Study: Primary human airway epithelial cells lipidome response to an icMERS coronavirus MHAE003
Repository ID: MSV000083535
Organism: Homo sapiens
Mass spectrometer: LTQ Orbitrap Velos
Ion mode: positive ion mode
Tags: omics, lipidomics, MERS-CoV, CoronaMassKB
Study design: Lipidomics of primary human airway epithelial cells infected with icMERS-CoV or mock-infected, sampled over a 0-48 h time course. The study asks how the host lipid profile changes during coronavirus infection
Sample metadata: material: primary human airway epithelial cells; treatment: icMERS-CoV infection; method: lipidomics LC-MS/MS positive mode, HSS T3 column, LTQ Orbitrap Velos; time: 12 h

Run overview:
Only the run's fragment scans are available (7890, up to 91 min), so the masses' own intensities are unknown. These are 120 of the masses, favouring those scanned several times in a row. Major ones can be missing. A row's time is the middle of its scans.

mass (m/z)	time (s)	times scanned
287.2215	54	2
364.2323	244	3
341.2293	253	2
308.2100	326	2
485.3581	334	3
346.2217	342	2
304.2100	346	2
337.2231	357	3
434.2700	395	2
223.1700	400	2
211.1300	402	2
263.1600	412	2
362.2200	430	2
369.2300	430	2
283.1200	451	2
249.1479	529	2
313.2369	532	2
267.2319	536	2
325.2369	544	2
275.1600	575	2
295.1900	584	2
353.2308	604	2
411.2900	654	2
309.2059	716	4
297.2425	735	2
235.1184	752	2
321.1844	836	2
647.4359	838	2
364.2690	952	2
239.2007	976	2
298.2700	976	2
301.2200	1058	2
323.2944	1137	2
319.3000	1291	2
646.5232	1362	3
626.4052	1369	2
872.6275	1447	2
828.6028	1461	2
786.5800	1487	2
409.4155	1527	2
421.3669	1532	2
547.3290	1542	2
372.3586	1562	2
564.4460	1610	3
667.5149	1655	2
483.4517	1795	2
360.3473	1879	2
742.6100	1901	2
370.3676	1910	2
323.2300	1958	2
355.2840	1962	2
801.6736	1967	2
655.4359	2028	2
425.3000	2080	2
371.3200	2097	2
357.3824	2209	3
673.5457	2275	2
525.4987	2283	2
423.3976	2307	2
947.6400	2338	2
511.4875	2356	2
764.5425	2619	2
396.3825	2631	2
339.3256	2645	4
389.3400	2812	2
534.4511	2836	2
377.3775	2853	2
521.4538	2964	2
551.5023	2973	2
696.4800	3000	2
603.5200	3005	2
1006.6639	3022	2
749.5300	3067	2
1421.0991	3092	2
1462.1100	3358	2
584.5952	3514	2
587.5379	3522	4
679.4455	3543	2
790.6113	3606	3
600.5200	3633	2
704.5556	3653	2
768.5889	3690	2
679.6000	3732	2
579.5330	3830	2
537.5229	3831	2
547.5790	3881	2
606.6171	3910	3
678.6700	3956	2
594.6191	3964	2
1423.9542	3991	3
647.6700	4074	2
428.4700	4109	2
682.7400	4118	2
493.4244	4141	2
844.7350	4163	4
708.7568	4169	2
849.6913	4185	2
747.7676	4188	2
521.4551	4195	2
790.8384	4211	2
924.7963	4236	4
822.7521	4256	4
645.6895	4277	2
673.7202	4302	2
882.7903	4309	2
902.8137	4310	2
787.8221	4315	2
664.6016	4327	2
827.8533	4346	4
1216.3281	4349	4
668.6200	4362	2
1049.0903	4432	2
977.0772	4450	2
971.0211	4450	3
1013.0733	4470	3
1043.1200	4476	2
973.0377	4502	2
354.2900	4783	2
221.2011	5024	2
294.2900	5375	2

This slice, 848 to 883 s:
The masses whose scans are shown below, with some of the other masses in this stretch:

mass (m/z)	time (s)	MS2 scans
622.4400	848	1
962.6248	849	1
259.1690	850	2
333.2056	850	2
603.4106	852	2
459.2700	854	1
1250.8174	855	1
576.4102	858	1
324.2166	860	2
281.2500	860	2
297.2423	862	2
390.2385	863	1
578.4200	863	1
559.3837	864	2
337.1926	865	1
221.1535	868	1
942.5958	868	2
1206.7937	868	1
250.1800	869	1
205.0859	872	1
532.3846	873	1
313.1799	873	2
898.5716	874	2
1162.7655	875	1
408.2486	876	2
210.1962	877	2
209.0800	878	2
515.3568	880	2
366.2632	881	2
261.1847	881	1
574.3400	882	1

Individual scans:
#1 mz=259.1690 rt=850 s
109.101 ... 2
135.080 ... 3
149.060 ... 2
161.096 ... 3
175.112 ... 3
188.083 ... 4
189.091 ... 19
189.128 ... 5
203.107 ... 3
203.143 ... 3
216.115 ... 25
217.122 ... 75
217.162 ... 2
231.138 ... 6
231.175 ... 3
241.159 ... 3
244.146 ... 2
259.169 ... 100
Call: The ion is C17H23O2+.
Peaks:
  161.096: C11H13O+ loss of C6H10O
  175.112: C12H15O+ loss of C5H8O
  189.091: C12H13O2+ loss of C5H10
  189.128: C13H17O+ loss of C4H6O
  203.143: C14H19O+ loss of C3H4O
  216.115: C14H16O2+•
  217.122: C14H17O2+ loss of C3H6
  231.138: C15H19O2+ loss of C2H4
  231.175: C16H23O+ loss of CO
  259.169: C17H23O2+ (precursor)

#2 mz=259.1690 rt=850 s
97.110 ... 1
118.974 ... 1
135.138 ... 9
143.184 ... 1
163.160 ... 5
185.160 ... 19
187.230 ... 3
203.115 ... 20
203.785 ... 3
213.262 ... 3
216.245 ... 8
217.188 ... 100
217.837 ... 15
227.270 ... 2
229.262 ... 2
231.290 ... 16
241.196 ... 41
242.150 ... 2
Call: The ion is C17H23O2+. A better scan would help confirm this. Some main peaks are unassigned, so the spectrum may be mixed.

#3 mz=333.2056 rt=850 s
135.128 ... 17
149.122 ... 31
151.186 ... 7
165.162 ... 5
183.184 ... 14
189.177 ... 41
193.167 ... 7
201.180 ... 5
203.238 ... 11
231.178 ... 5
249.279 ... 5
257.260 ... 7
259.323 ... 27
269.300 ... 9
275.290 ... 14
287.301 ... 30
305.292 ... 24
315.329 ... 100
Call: The ion is C20H29O4+. A better scan would help confirm this. Some main peaks are unassigned, so the spectrum may be mixed.

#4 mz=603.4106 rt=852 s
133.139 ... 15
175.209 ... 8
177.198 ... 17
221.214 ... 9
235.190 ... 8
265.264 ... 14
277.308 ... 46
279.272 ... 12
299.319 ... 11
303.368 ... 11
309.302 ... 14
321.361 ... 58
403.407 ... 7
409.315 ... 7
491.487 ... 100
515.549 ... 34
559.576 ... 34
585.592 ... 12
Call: Ion formula probably C32H59O10+. A better scan would help confirm this. Some main peaks are unassigned, so the spectrum may be mixed.

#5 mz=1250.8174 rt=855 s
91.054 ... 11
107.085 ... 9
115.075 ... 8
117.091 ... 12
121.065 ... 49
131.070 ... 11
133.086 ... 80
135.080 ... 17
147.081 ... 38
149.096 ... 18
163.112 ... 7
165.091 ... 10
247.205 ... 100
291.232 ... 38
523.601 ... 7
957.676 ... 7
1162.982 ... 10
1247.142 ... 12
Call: Fragments with one fitting formula: 163.112 C11H15O+, 117.091 C6H13O2+, 107.085 C8H11+, 91.054 C7H7+.

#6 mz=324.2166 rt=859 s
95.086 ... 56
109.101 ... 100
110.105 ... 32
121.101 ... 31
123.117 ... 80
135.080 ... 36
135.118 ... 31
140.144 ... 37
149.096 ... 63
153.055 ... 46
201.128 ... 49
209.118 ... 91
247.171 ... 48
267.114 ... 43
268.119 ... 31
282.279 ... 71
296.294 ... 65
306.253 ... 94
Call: The ion is C18H30NO4+. A better scan would help confirm this.
Peaks:
  95.086: C7H11+
  109.101: C8H13+
  121.101: C9H13+
  123.117: C9H15+
  135.080: C9H11O+ loss of C9H19NO3
  135.118: C10H15+ loss of C8H15NO4
  149.096: C10H13O+ loss of C8H17NO3
  153.055: C8H9O3+ loss of C10H21NO
  209.118: C12H17O3+ loss of C6H13NO

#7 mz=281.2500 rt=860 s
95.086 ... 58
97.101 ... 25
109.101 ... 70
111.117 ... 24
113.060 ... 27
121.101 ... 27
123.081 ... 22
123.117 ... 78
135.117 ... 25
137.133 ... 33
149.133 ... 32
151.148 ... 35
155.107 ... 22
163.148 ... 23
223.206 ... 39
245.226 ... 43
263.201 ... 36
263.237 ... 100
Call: Unassigned.

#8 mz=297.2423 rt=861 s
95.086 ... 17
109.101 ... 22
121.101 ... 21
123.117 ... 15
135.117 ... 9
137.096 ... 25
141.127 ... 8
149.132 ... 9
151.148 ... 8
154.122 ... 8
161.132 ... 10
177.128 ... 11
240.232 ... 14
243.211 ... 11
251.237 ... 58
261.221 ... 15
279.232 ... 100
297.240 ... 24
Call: The ion is C18H33O3+.
Peaks:
  95.086: C7H11+
  109.101: C8H13+ loss of C10H20O3
  121.101: C9H13+ loss of C9H20O3
  123.117: C9H15+ loss of C9H18O3
  135.117: C10H15+ loss of C8H18O3
  137.096: C9H13O+ loss of C9H20O2
  141.127: C9H17O+ loss of C9H16O2
  149.132: C11H17+ loss of C7H16O3
  151.148: C11H19+ loss of C7H14O3
  161.132: C12H17+
  243.211: C18H27+ loss of 3 H2O
  251.237: C17H31O+ loss of CH2O2
  261.221: C18H29O+ loss of 2 H2O
  279.232: C18H31O2+ loss of H2O
  297.240: C18H33O3+ (precursor)

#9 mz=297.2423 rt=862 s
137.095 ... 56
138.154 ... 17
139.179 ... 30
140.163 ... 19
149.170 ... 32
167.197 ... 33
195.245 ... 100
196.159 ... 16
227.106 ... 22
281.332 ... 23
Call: The ion is C18H33O3+. A better scan would help confirm this. Some main peaks are unassigned, so the spectrum may be mixed.

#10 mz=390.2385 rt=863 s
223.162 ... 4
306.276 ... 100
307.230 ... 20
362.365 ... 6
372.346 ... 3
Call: Ion formula probably C21H32N3O4+. This ion alone may not settle the call. Some main peaks are unassigned, so the spectrum may be mixed.

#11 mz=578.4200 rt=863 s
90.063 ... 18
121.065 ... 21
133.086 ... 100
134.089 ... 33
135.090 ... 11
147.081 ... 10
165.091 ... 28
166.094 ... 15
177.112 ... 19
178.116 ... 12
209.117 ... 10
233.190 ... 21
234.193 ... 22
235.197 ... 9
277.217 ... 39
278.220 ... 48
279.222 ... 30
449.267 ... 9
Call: Fragments with one fitting formula: 133.086 C6H13O3+, 121.065 C8H9O+.

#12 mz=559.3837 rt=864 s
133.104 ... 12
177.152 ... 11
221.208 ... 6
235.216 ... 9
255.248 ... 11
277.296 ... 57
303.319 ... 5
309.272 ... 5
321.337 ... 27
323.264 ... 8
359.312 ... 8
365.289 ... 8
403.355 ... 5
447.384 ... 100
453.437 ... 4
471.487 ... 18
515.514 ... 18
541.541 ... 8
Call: The ion is C30H55O9+. A better scan would help confirm this. Some main peaks are unassigned, so the spectrum may be mixed.

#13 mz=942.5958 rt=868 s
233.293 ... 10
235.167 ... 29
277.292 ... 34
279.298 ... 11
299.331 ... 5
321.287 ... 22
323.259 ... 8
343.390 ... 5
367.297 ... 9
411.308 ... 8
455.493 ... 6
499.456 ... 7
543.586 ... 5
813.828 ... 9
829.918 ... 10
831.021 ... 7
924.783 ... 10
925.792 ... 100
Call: The ion is C46H88NO18+. A better scan would help confirm this. Some main peaks are unassigned, so the spectrum may be mixed.

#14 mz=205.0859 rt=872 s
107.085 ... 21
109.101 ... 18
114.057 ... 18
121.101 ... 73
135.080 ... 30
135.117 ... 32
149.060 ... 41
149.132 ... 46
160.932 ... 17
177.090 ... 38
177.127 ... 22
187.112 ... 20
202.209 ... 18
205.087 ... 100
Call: The ion is C12H13O3+. A better scan would help confirm this.
Peaks:
  107.085: C8H11+ loss of C4H2O3
  121.101: C9H13+ loss of C3O3
  135.080: C9H11O+ loss of C3H2O2
  149.060: C9H9O2+ loss of C3H4O
  177.090: C11H13O2+ loss of CO
  205.087: C12H13O3+ (precursor)

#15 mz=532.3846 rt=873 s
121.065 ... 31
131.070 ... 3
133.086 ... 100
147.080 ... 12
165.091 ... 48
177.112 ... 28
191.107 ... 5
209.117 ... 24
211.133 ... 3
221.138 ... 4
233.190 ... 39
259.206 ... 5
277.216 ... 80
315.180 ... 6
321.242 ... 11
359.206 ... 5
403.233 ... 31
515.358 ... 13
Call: [M+NH4]+ of C28H50O8, probably CC(C)(C)CC(C)(C)c1ccc(OCCOCCOCCOCCOCCOCCOCCO)cc1. Class: Benzene and substituted derivatives.
Chance of each structure for C28H50O8 [M+NH4]+:
  74% CC(C)(C)CC(C)(C)c1ccc(OCCOCCOCCOCCOCCOCCOCCO)cc1
  26% something else
Peaks:
  121.065: C8H9O+
  147.080: C10H11O+
  165.091: C10H13O2+
  191.107: C12H15O2+
  209.117: C12H17O3+
  233.190: C16H25O+ (piece *CCOc1ccc(C(C)(C)CC(C)(C)C)cc1)
  259.206: C18H27O+
  277.216: C18H29O2+ (piece *CCOCCOc1ccc(C(C)(C)CC(C)(C)C)cc1)
  315.180: C16H27O6+
  359.206: C18H31O7+ loss of C10H23NO
  403.233: C20H35O8+ (piece *c1ccc(OCCOCCOCCOCCOCCOCCOCCO)cc1)
  515.358: C28H51O8+ loss of NH3

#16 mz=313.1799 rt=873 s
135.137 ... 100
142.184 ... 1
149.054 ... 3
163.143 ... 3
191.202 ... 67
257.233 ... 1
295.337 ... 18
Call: The ion is C20H25O3+. A better scan would help confirm this. Some main peaks are unassigned, so the spectrum may be mixed.

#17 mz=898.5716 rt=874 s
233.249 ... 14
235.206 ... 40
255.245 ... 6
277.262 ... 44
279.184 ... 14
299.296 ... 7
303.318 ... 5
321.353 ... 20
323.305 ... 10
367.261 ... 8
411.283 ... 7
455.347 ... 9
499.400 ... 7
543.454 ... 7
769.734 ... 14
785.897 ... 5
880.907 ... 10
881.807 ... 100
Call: The ion is C44H84NO17+. A better scan would help confirm this. Some main peaks are unassigned, so the spectrum may be mixed.

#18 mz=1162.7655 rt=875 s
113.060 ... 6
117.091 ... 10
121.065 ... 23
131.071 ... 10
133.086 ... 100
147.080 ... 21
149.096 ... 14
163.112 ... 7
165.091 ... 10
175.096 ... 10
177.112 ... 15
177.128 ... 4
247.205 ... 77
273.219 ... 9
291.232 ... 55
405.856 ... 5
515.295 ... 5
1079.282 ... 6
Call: [M+NH4]+ of C57H108O22, probably CCCCCCCCCc1ccc(OCCOCCOCCOCCOCCOCCOCCOCCOCCOCCOCCOCCOCCOCCOCCOCCOCCOCCOCCOCCOCCO)cc1.
Chance of each structure for C57H108O22 [M+NH4]+:
  74% CCCCCCCCCc1ccc(OCCOCCOCCOCCOCCOCCOCCOCCOCCOCCOCCOCCOCCOCCOCCOCCOCCOCCOCCOCCOCCO)cc1
  26% something else
Peaks:
  113.060: C6H9O2+
  117.091: C6H13O2+
  121.065: C8H9O+
  131.071: C6H11O3+
  133.086: C6H13O3+ (piece *CCOCCOCCO)
  147.080: C10H11O+
  149.096: C10H13O+
  163.112: C11H15O+
  165.091: C10H13O2+
  175.096: C8H15O4+
  177.112: C8H17O4+ (piece *CCOCCOCCOCCO)
  177.128: C12H17O+
  247.205: C17H27O+ (piece *CCOc1ccc(CCCCCCCCC)cc1)
  291.232: C19H31O2+ (piece *CCOCCOc1ccc(CCCCCCCCC)cc1)
  515.295: C37H39O2+

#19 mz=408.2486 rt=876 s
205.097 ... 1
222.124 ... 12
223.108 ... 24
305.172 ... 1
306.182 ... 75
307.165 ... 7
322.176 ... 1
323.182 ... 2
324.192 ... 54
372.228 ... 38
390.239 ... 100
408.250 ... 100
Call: Ion formula probably C21H34N3O5+.
Peaks:
  222.124: C11H16N3O2+ loss of C10H18O3
  223.108: C11H15N2O3+ loss of C10H19NO2
  306.182: C16H24N3O3+ loss of C5H10O2
  307.165: C16H23N2O4+ loss of C5H11NO
  324.192: C16H26N3O4+ loss of C5H8O
  372.228: C21H30N3O3+ loss of 2 H2O
  390.239: C21H32N3O4+ loss of H2O
  408.250: C21H34N3O5+ (precursor)

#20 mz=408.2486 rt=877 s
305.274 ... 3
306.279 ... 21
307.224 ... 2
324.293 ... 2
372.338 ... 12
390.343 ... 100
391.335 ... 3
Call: Ion formula probably C21H34N3O5+. A better scan would help confirm this. Some main peaks are unassigned, so the spectrum may be mixed.

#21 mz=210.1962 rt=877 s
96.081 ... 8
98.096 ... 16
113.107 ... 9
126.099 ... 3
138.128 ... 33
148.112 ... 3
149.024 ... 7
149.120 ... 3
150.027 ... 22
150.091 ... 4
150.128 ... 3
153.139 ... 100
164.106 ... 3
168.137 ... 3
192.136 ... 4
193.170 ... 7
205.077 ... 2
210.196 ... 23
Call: C12H24N3+; most likely C12H23N3 as [M+H]+. No structure assigned.
Peaks:
  96.081: C6H10N+ loss of C6H14N2
  98.096: C6H12N+ loss of C6H12N2
  113.107: C6H13N2+ loss of C6H11N
  138.128: C9H16N+ loss of C3H8N2
  153.139: C9H17N2+ loss of C3H7N
  193.170: C12H21N2+ loss of NH3
  210.196: C12H24N3+ (precursor)

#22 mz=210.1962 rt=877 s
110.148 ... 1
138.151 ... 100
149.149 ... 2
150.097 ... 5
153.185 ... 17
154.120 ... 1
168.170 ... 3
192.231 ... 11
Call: The ion is C12H24N3+. A better scan would help confirm this. Some main peaks are unassigned, so the spectrum may be mixed.

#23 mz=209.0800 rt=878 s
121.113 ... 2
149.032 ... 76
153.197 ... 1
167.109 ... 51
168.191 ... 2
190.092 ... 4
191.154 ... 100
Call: Ion formula probably C11H13O4+. A better scan would help confirm this. Some main peaks are unassigned, so the spectrum may be mixed.

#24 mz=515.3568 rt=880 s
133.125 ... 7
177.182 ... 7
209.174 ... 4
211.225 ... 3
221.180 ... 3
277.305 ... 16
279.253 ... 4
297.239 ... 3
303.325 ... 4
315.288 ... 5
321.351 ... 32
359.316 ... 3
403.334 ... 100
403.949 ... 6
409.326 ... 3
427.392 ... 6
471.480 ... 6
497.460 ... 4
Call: The ion is C28H51O8+. A better scan would help confirm this. Some main peaks are unassigned, so the spectrum may be mixed.

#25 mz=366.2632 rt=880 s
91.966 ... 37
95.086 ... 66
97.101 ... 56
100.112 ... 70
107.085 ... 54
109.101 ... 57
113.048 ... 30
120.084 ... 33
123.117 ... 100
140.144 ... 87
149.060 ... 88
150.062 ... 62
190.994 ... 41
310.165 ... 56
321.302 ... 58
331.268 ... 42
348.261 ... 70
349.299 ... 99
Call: The ion is C21H36NO4+.
Peaks:
  95.086: C7H11+
  97.101: C7H13+
  107.085: C8H11+
  109.101: C8H13+
  123.117: C9H15+
  149.060: C9H9O2+

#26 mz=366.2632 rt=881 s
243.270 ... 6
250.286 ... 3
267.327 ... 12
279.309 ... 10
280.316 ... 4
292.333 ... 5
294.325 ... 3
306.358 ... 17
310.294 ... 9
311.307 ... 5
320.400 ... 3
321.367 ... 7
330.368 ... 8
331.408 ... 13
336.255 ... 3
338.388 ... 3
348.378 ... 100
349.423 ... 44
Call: Ion formula probably C21H36NO4+. Some main peaks are unassigned, so the spectrum may be mixed.

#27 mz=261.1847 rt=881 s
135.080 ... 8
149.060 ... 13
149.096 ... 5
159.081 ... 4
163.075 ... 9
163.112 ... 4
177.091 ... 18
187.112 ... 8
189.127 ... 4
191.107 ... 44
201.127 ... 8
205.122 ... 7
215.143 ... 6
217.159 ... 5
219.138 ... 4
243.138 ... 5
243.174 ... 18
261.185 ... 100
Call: C17H25O2+; most likely C17H24O2 as [M+H]+. No structure assigned.
Peaks:
  135.080: C9H11O+ loss of C8H14O
  149.060: C9H9O2+ loss of C8H16
  149.096: C10H13O+ loss of C7H12O
  159.081: C11H11O+ loss of C6H14O
  163.075: C10H11O2+ loss of C7H14
  163.112: C11H15O+ loss of C6H10O
  177.091: C11H13O2+ loss of C6H12
  187.112: C13H15O+ loss of C4H10O
  189.127: C13H17O+ loss of C4H8O
  191.107: C12H15O2+ loss of C5H10
  201.127: C14H17O+ loss of C3H8O
  205.122: C13H17O2+ loss of C4H8
  215.143: C15H19O+ loss of C2H6O
  217.159: C15H21O+ loss of C2H4O
  219.138: C14H19O2+ loss of C3H6
  243.174: C17H23O+ loss of H2O
  261.185: C17H25O2+ (precursor)

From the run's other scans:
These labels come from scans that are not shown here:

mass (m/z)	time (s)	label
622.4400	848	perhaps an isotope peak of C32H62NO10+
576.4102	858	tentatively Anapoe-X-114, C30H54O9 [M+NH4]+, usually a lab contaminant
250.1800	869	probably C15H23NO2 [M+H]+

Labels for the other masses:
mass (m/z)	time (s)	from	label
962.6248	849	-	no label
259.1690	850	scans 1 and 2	C17H23O2+
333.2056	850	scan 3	probably C20H29O4+ (the spectrum may be mixed)
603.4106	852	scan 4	tentatively C32H59O10+ (the spectrum may be mixed)
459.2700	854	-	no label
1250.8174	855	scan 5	no label
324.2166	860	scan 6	probably C18H30NO4+
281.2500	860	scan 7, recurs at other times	no label (perhaps background, or a peak's tail)
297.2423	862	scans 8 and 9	C18H33O3+
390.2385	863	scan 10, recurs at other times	tentatively C21H32N3O4+ (the spectrum may be mixed) (perhaps background, or a peak's tail)
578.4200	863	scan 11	no label
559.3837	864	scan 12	probably C30H55O9+ (the spectrum may be mixed)
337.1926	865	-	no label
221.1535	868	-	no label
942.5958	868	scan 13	probably C46H88NO18+ (the spectrum may be mixed), in a PEG-type series, so probably a contaminant
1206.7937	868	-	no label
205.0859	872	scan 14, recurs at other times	probably C12H13O3+ (perhaps background, or a peak's tail)
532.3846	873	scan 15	likely CC(C)(C)CC(C)(C)c1ccc(OCCOCCOCCOCCOCCOCCOCCO)cc1, C28H50O8 [M+NH4]+, usually a lab contaminant
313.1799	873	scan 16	probably C20H25O3+ (the spectrum may be mixed)
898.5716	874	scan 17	probably C44H84NO17+ (the spectrum may be mixed), in a PEG-type series, so probably a contaminant
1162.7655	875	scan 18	likely CCCCCCCCCc1ccc(OCCOCCOCCOCCOCCOCCOCCOCCOCCOCCOCCOCCOCCOCCOCCOCCOCCOCCOCCOCCOCCO)cc1, C57H108O22 [M+NH4]+, usually a lab contaminant
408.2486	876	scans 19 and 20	tentatively C21H34N3O5+
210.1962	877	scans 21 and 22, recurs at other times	probably C12H23N3 [M+H]+ (perhaps background, or a peak's tail)
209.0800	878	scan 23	tentatively C11H13O4+ (the spectrum may be mixed)
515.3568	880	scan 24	probably C28H51O8+ (the spectrum may be mixed)
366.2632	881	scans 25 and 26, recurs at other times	C21H36NO4+ (perhaps background, or a peak's tail)
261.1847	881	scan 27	probably C17H24O2 [M+H]+
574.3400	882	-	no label